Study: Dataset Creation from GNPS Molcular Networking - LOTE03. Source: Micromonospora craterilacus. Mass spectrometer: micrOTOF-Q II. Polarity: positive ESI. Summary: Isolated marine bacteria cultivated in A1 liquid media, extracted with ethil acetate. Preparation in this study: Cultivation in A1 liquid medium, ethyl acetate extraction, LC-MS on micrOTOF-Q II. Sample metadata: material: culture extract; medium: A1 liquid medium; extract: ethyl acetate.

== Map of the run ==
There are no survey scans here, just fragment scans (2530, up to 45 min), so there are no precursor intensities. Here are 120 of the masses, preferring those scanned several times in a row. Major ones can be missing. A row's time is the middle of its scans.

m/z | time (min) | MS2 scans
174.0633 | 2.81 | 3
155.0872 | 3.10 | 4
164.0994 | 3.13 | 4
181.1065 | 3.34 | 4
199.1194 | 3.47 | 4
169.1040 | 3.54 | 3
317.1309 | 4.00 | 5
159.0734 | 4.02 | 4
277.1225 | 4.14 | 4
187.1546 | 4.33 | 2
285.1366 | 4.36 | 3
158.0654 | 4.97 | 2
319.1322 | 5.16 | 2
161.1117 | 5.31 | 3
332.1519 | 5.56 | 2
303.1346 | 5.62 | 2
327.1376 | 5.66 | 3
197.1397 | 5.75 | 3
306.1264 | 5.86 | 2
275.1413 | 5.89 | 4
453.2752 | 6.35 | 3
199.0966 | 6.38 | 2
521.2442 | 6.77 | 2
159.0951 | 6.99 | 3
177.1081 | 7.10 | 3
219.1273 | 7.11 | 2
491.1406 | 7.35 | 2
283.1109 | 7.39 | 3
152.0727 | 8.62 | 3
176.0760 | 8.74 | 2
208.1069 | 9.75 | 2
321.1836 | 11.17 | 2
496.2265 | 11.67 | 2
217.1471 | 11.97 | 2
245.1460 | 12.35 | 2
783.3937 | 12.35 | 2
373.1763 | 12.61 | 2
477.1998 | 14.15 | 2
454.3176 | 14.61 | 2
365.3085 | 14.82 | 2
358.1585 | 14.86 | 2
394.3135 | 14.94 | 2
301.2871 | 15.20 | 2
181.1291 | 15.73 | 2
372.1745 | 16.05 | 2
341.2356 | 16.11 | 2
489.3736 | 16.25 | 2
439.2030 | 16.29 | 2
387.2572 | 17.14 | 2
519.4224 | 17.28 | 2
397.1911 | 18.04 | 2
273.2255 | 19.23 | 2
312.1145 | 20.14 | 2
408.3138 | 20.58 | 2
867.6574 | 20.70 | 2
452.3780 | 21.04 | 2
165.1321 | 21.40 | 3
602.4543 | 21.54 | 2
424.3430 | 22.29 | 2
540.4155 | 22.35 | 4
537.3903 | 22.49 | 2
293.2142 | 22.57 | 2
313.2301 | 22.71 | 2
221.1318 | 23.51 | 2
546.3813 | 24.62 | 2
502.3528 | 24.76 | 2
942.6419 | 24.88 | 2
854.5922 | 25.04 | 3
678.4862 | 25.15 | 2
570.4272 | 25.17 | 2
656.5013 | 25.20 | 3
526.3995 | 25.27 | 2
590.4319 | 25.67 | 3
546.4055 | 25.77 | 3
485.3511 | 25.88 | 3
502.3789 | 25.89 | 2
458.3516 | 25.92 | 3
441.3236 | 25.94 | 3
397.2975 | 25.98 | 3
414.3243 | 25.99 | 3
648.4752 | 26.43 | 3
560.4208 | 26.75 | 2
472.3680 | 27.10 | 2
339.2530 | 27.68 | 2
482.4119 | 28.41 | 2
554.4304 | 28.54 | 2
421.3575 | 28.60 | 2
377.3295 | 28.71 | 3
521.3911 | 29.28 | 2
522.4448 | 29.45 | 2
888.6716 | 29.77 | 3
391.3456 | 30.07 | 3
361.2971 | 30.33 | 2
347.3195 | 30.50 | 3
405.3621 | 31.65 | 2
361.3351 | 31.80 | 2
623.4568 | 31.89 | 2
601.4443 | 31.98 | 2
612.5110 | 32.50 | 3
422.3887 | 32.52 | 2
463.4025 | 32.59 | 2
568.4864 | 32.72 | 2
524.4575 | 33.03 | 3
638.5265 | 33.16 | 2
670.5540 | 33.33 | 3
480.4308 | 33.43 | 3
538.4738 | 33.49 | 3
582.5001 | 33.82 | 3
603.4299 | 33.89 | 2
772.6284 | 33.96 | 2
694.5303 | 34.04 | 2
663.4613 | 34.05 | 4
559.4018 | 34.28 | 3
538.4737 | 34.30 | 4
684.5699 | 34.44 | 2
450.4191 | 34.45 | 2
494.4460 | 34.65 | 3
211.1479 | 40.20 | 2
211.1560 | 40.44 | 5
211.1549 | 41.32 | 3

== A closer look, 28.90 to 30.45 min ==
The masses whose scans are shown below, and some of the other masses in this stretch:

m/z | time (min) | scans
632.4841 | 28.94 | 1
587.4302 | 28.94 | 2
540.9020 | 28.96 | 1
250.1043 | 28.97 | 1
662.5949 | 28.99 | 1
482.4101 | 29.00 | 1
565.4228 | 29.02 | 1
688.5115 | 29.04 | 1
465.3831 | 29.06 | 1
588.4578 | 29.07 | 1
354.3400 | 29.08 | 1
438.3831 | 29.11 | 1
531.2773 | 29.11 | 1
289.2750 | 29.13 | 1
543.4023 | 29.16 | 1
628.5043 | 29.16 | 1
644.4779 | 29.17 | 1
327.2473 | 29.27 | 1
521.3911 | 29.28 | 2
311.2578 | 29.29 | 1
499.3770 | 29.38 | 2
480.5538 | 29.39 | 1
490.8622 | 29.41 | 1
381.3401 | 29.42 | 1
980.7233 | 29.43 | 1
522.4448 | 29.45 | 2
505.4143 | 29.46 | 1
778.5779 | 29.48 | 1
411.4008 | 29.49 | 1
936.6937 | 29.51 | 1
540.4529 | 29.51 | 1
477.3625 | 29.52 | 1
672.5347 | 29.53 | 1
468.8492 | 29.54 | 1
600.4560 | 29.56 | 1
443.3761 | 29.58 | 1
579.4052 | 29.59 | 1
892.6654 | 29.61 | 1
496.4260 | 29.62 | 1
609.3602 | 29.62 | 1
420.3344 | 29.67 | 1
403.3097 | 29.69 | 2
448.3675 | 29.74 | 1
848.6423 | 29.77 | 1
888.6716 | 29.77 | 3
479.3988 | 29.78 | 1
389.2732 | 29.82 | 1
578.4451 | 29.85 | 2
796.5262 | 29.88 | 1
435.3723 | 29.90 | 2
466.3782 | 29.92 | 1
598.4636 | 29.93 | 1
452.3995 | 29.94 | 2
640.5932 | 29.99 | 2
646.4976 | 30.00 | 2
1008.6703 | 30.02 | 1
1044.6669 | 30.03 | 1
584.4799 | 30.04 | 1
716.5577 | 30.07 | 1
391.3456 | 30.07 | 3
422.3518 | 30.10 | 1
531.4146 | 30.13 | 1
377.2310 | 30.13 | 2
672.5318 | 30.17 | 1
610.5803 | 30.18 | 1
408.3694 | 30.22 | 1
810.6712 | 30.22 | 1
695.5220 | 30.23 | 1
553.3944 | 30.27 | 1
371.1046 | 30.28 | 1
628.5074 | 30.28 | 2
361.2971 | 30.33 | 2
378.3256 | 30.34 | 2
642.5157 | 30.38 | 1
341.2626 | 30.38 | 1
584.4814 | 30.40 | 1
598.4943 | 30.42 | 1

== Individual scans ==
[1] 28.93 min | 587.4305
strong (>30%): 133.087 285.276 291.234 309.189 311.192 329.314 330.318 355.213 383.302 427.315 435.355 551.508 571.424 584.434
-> No confident match or formula.

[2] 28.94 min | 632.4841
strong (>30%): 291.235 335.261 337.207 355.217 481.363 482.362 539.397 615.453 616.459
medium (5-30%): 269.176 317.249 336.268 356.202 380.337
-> Losses from the precursor: NH3 to 615.453.

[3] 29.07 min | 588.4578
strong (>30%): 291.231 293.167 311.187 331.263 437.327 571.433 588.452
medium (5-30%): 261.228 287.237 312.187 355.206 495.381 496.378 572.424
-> Losses from the precursor: NH3 to 571.433. Tentative formulas, best first: C31H62N3O7+ 0.26.

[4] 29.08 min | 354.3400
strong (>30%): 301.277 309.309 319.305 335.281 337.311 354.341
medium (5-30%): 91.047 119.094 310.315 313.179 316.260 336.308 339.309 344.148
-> Tentative composition C22H44NO2+. A better scan would help confirm this. Much of the strong signal is not assigned to this ion.

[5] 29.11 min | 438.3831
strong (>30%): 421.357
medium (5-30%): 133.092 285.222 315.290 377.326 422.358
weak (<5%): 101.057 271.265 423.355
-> Likely formula C23H48O6 ([M+NH4]+, ion C23H52NO6+). A better scan would help confirm this.
Annotated peaks: 377.326 = C21H45O5+ (loss of C2H7NO) | 421.357 = C23H49O6+ (loss of NH3)
Ranked candidates for C23H48O6 [M+NH4]+: 2-[2-[2-[2-(2-tridecoxyethoxy)ethoxy]ethoxy]ethoxy]ethanol, CCCCCCCCCCCCCOCCOCCOCCOCCOCCO 0.17 | CC(C)CCCCCCCCCCOCCOCCOCCOCCOCCO 0.06 | none of these 0.77

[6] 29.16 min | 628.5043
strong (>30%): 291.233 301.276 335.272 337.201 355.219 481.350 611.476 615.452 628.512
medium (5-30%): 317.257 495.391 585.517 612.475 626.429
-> Losses from the precursor: NH3 to 611.476.

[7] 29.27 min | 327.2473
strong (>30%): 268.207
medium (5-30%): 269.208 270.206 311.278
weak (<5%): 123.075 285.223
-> Tentative formulas, best first: C18H35N2OS+ 0.31.

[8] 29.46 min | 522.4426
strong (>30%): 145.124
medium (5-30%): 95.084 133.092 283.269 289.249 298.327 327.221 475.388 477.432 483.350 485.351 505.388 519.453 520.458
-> Tentative composition C28H60NO7+. A better scan would help confirm this.

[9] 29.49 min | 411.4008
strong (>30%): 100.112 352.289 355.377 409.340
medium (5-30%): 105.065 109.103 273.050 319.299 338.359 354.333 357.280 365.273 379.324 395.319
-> Low-mass fragments fit 109.103 C8H13+, 100.112 C6H14N+.

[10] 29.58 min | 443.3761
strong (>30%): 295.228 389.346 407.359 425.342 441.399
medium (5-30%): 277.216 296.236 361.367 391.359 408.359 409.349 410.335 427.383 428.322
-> Losses from the precursor: 3 H2O to 389.346.

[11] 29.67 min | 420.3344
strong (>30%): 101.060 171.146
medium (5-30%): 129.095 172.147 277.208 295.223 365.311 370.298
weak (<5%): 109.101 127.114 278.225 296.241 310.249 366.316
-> Tentative composition C22H46NO6+. A better scan would help confirm this. Much of the strong signal is not assigned to this ion.

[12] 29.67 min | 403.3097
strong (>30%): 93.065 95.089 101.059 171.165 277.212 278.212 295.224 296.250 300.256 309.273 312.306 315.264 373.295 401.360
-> Losses from the precursor: CH2O to 373.295.

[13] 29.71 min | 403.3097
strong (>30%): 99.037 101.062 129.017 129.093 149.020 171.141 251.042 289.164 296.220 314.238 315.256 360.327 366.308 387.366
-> Low-mass fragments fit 129.093 C7H13O2+.

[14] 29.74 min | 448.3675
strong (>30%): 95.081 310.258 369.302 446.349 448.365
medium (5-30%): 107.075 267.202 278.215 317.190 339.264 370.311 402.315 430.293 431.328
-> Unassigned.

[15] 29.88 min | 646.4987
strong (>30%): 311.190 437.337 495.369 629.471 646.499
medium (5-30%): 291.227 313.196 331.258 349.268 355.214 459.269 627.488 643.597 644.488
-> Losses from the precursor: NH3 to 629.471. Tentative formulas, best first: C34H68N3O8+ 0.12.

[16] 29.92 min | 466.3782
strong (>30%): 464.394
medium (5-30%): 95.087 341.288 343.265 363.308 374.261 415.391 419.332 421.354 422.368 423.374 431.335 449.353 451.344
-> Losses from the precursor: NH3 to 449.353, HNCO to 423.374, CH3NO to 421.354. Low-mass fragments fit 95.087 C7H11+.

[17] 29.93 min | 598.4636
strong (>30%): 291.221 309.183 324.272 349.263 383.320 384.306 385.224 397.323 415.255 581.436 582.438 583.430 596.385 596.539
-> Losses from the precursor: NH3 to 581.436. Tentative formulas, best first: C36H60N3O4+ 0.14.

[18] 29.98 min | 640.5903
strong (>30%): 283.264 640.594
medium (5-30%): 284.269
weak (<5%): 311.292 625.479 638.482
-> Tentative composition C39H78NO5+.
Annotated peaks: 283.264 = C18H35O2+ | 640.594 = C39H78NO5+ precursor

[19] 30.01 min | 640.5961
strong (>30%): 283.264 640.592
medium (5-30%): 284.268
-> Tentative composition C39H78NO5+.
Annotated peaks: 283.264 = C18H35O2+ | 640.592 = C39H78NO5+ precursor

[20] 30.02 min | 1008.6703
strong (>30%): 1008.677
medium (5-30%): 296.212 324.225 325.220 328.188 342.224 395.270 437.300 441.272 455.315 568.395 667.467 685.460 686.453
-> Unknown.

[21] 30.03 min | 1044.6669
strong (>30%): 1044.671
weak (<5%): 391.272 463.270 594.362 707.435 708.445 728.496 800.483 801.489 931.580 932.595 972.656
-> Tentative composition C52H91N7NaO13+. A better scan would help confirm this.

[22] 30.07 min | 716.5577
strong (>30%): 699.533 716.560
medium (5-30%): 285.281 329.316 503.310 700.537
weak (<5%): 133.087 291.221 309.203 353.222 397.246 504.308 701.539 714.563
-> Losses from the precursor: NH3 to 699.533. Tentative formulas, best first: C42H74N3O6+ 0.22.

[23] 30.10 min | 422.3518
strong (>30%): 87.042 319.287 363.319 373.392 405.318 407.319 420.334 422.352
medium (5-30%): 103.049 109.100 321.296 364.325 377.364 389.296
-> Low-mass fragments fit 103.049 C3H7N2O2+.

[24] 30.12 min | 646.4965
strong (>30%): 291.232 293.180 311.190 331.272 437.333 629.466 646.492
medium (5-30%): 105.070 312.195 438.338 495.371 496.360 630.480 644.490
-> Losses from the precursor: NH3 to 629.466. Tentative formulas, best first: C41H64N3O3+ 0.15.

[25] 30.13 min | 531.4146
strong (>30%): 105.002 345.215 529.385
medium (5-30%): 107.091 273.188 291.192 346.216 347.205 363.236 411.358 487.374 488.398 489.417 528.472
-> Tentative composition C30H59O5S+. A better scan would help confirm this.

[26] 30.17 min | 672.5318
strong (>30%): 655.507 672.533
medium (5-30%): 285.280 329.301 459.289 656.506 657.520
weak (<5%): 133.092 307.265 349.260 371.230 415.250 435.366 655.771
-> Likely formula C34H70O11 ([M+NH4]+, ion C34H74NO11+). A better scan would help confirm this.
Annotated peaks: 285.280 = C18H37O2+ | 307.265 = C20H35O2+ | 349.260 = C18H37O6+ | 371.230 = C16H35O9+ | 415.250 = C18H39O10+ | 435.366 = C24H51O6+ | 655.507 = C34H71O11+ (loss of NH3) | 672.533 = C34H74NO11+ precursor
Ranked candidates for C34H70O11 [M+NH4]+: CCCCCCCCCCCCCCOCCOCCOCCOCCOCCOCCOCCOCCOCCOCCO 0.43 | none of these 0.57

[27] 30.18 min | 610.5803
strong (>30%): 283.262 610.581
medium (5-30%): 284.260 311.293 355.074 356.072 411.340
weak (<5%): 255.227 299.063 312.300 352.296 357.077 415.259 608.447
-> Likely formula C38H76NO4 ([M]+, ion C38H76NO4+).
Annotated peaks: 283.262 = C18H35O2+ | 284.260 = C17H34NO2+ | 311.293 = C20H39O2+ | 610.581 = C38H76NO4+ precursor
Ranked candidates: bis(2-hexadecanoyloxyethyl)-dimethylazanium, CCCCCCCCCCCCCCCC(=O)OCC[N+](C)(C)CCOC(=O)CCCCCCCCCCCCCCC as [M]+ 0.38 | 2-[(Z)-octadec-9-enoyl]oxyicosanoic acid, CCCCCCCCC=CCCCCCCCC(=O)OC(CCCCCCCCCCCCCCCCCC)C(=O)O as [M+NH4]+ 0.06 | none of these 0.56

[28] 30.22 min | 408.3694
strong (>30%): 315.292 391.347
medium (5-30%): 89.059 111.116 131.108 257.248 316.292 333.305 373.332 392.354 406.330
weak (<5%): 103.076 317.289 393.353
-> Low-mass fragments fit 131.108 C7H15O2+, 111.116 C8H15+, 89.059 C4H9O2+.

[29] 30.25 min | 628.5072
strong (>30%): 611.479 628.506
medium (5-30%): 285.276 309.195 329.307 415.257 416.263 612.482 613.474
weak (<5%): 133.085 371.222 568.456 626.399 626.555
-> [M+NH4]+ of C32H66O10; a weak lead is CCCCCCCCCCCCCCOCCOCCOCCOCCOCCOCCOCCOCCOCCO or something close to it. Class: Organooxygen compounds.
Annotated peaks: 133.085 = C6H13O3+ | 329.307 = C20H41O3+ | 415.257 = C18H39O10+ | 611.479 = C32H67O10+ (loss of NH3) | 628.506 = C32H70NO10+ precursor

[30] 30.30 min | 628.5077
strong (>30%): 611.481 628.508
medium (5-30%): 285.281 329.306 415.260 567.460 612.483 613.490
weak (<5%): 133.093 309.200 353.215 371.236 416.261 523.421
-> Tentative composition C32H70NO10+. A better scan would help confirm this.

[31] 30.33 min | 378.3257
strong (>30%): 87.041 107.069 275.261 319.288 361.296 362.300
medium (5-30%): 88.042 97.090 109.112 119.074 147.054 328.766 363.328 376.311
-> Losses from the precursor: NH3 to 361.296. Low-mass fragments fit 107.069 C4H11O3+. Tentative formulas, best first: C20H44NO5+ 0.24.

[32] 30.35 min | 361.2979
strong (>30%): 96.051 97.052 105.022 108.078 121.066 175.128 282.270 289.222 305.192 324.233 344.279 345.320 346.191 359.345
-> Not annotated.

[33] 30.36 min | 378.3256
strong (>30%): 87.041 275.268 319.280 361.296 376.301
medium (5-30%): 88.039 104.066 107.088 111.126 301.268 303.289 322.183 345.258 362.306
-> Losses from the precursor: NH3 to 361.296. Low-mass fragments fit 88.039 C3H6NO2+.

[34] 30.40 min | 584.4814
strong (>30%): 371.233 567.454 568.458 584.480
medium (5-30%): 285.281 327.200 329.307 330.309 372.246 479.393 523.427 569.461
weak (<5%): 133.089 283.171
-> [M+NH4]+ of C30H62O9; a weak lead is CCCCCCCCCCCCCCOCCOCCOCCOCCOCCOCCOCCOCCO or something close to it.
Annotated peaks: 285.281 = C18H37O2+ | 327.200 = C14H31O8+ | 479.393 = C26H55O7+ (loss of C4H11NO2) | 523.427 = C28H59O8+ (loss of C2H7NO) | 567.454 = C30H63O9+ (loss of NH3) | 584.480 = C30H66NO9+ precursor

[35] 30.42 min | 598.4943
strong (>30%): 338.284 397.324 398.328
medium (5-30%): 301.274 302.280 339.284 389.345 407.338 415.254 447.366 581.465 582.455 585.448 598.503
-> Losses from the precursor: NH3 to 581.465. Tentative formulas, best first: C37H64N3O3+ 0.15.

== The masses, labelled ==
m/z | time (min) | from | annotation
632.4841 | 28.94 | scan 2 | no label
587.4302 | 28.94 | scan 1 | no label
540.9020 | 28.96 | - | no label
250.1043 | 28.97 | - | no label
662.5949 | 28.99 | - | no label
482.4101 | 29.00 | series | likely a PEG-type polymer or detergent, in a series 44.026 Da apart in neutral mass
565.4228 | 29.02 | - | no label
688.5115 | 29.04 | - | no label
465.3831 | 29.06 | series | likely a PEG-type polymer or detergent, in a series 44.026 Da apart in neutral mass
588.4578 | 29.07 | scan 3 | no label
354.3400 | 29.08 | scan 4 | tentatively C22H44NO2+ (the spectrum may be mixed)
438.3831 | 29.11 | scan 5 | probably C23H48O6 [M+NH4]+, in a PEG-type series, so probably a contaminant
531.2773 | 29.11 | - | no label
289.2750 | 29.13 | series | likely a PEG-type polymer or detergent, in a series 44.026 Da apart in neutral mass
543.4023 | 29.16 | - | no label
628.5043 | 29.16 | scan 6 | no label
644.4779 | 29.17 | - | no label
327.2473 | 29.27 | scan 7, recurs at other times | no label (perhaps background, or a peak's tail)
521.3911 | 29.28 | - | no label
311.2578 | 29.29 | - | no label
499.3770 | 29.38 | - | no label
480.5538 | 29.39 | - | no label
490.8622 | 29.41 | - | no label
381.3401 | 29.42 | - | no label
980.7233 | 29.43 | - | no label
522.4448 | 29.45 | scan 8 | tentatively C28H60NO7+
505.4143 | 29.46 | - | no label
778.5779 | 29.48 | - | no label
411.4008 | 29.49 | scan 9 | no label
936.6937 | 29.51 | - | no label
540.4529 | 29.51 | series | likely a PEG-type polymer or detergent, in a series 44.026 Da apart in neutral mass
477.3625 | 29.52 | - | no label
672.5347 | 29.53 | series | likely a PEG-type polymer or detergent, in a series 44.026 Da apart in neutral mass
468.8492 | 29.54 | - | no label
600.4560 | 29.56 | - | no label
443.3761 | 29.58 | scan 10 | no label
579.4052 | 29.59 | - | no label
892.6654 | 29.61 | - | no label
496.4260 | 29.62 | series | likely a PEG-type polymer or detergent, in a series 44.026 Da apart in neutral mass
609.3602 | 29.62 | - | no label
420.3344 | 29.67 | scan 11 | tentatively C22H46NO6+ (the spectrum may be mixed)
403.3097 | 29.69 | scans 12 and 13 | no label
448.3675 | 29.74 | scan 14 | no label
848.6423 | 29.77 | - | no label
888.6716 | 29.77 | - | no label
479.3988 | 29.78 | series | likely a PEG-type polymer or detergent, in a series 44.026 Da apart in neutral mass
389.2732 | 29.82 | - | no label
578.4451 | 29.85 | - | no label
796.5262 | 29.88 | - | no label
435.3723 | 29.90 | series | likely a PEG-type polymer or detergent, in a series 44.026 Da apart in neutral mass
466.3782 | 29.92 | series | likely a PEG-type polymer or detergent, in a series 44.026 Da apart in neutral mass
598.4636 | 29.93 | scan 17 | no label
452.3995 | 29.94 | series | likely a PEG-type polymer or detergent, in a series 44.026 Da apart in neutral mass
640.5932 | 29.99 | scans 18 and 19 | tentatively C39H78NO5+
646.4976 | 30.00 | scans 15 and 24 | no label
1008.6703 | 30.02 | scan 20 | no label
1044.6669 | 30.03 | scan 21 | tentatively C52H91N7NaO13+
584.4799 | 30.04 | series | likely a PEG-type polymer or detergent, in a series 44.026 Da apart in neutral mass
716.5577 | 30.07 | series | likely a PEG-type polymer or detergent, in a series 44.026 Da apart in neutral mass
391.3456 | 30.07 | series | likely a PEG-type polymer or detergent, in a series 44.026 Da apart in neutral mass
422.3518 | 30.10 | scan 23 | no label
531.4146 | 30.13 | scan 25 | tentatively C30H59O5S+
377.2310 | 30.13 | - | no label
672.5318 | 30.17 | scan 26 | probably C34H70O11 [M+NH4]+, in a PEG-type series, so probably a contaminant
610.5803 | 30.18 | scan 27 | probably C38H76NO4 [M]+
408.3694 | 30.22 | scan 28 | no label
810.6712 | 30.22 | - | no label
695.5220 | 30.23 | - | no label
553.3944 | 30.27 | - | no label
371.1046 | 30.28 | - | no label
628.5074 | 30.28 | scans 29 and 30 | tentatively CCCCCCCCCCCCCCOCCOCCOCCOCCOCCOCCOCCOCCOCCO or an isomer, C32H66O10 [M+NH4]+, usually a lab contaminant
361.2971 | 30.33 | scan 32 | no label
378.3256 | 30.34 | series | likely a PEG-type polymer or detergent, in a series 44.026 Da apart in neutral mass
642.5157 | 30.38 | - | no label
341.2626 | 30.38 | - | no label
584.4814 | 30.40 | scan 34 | tentatively CCCCCCCCCCCCCCOCCOCCOCCOCCOCCOCCOCCOCCO or an isomer, C30H62O9 [M+NH4]+, usually a lab contaminant
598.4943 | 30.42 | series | likely a PEG-type polymer or detergent, in a series 44.026 Da apart in neutral mass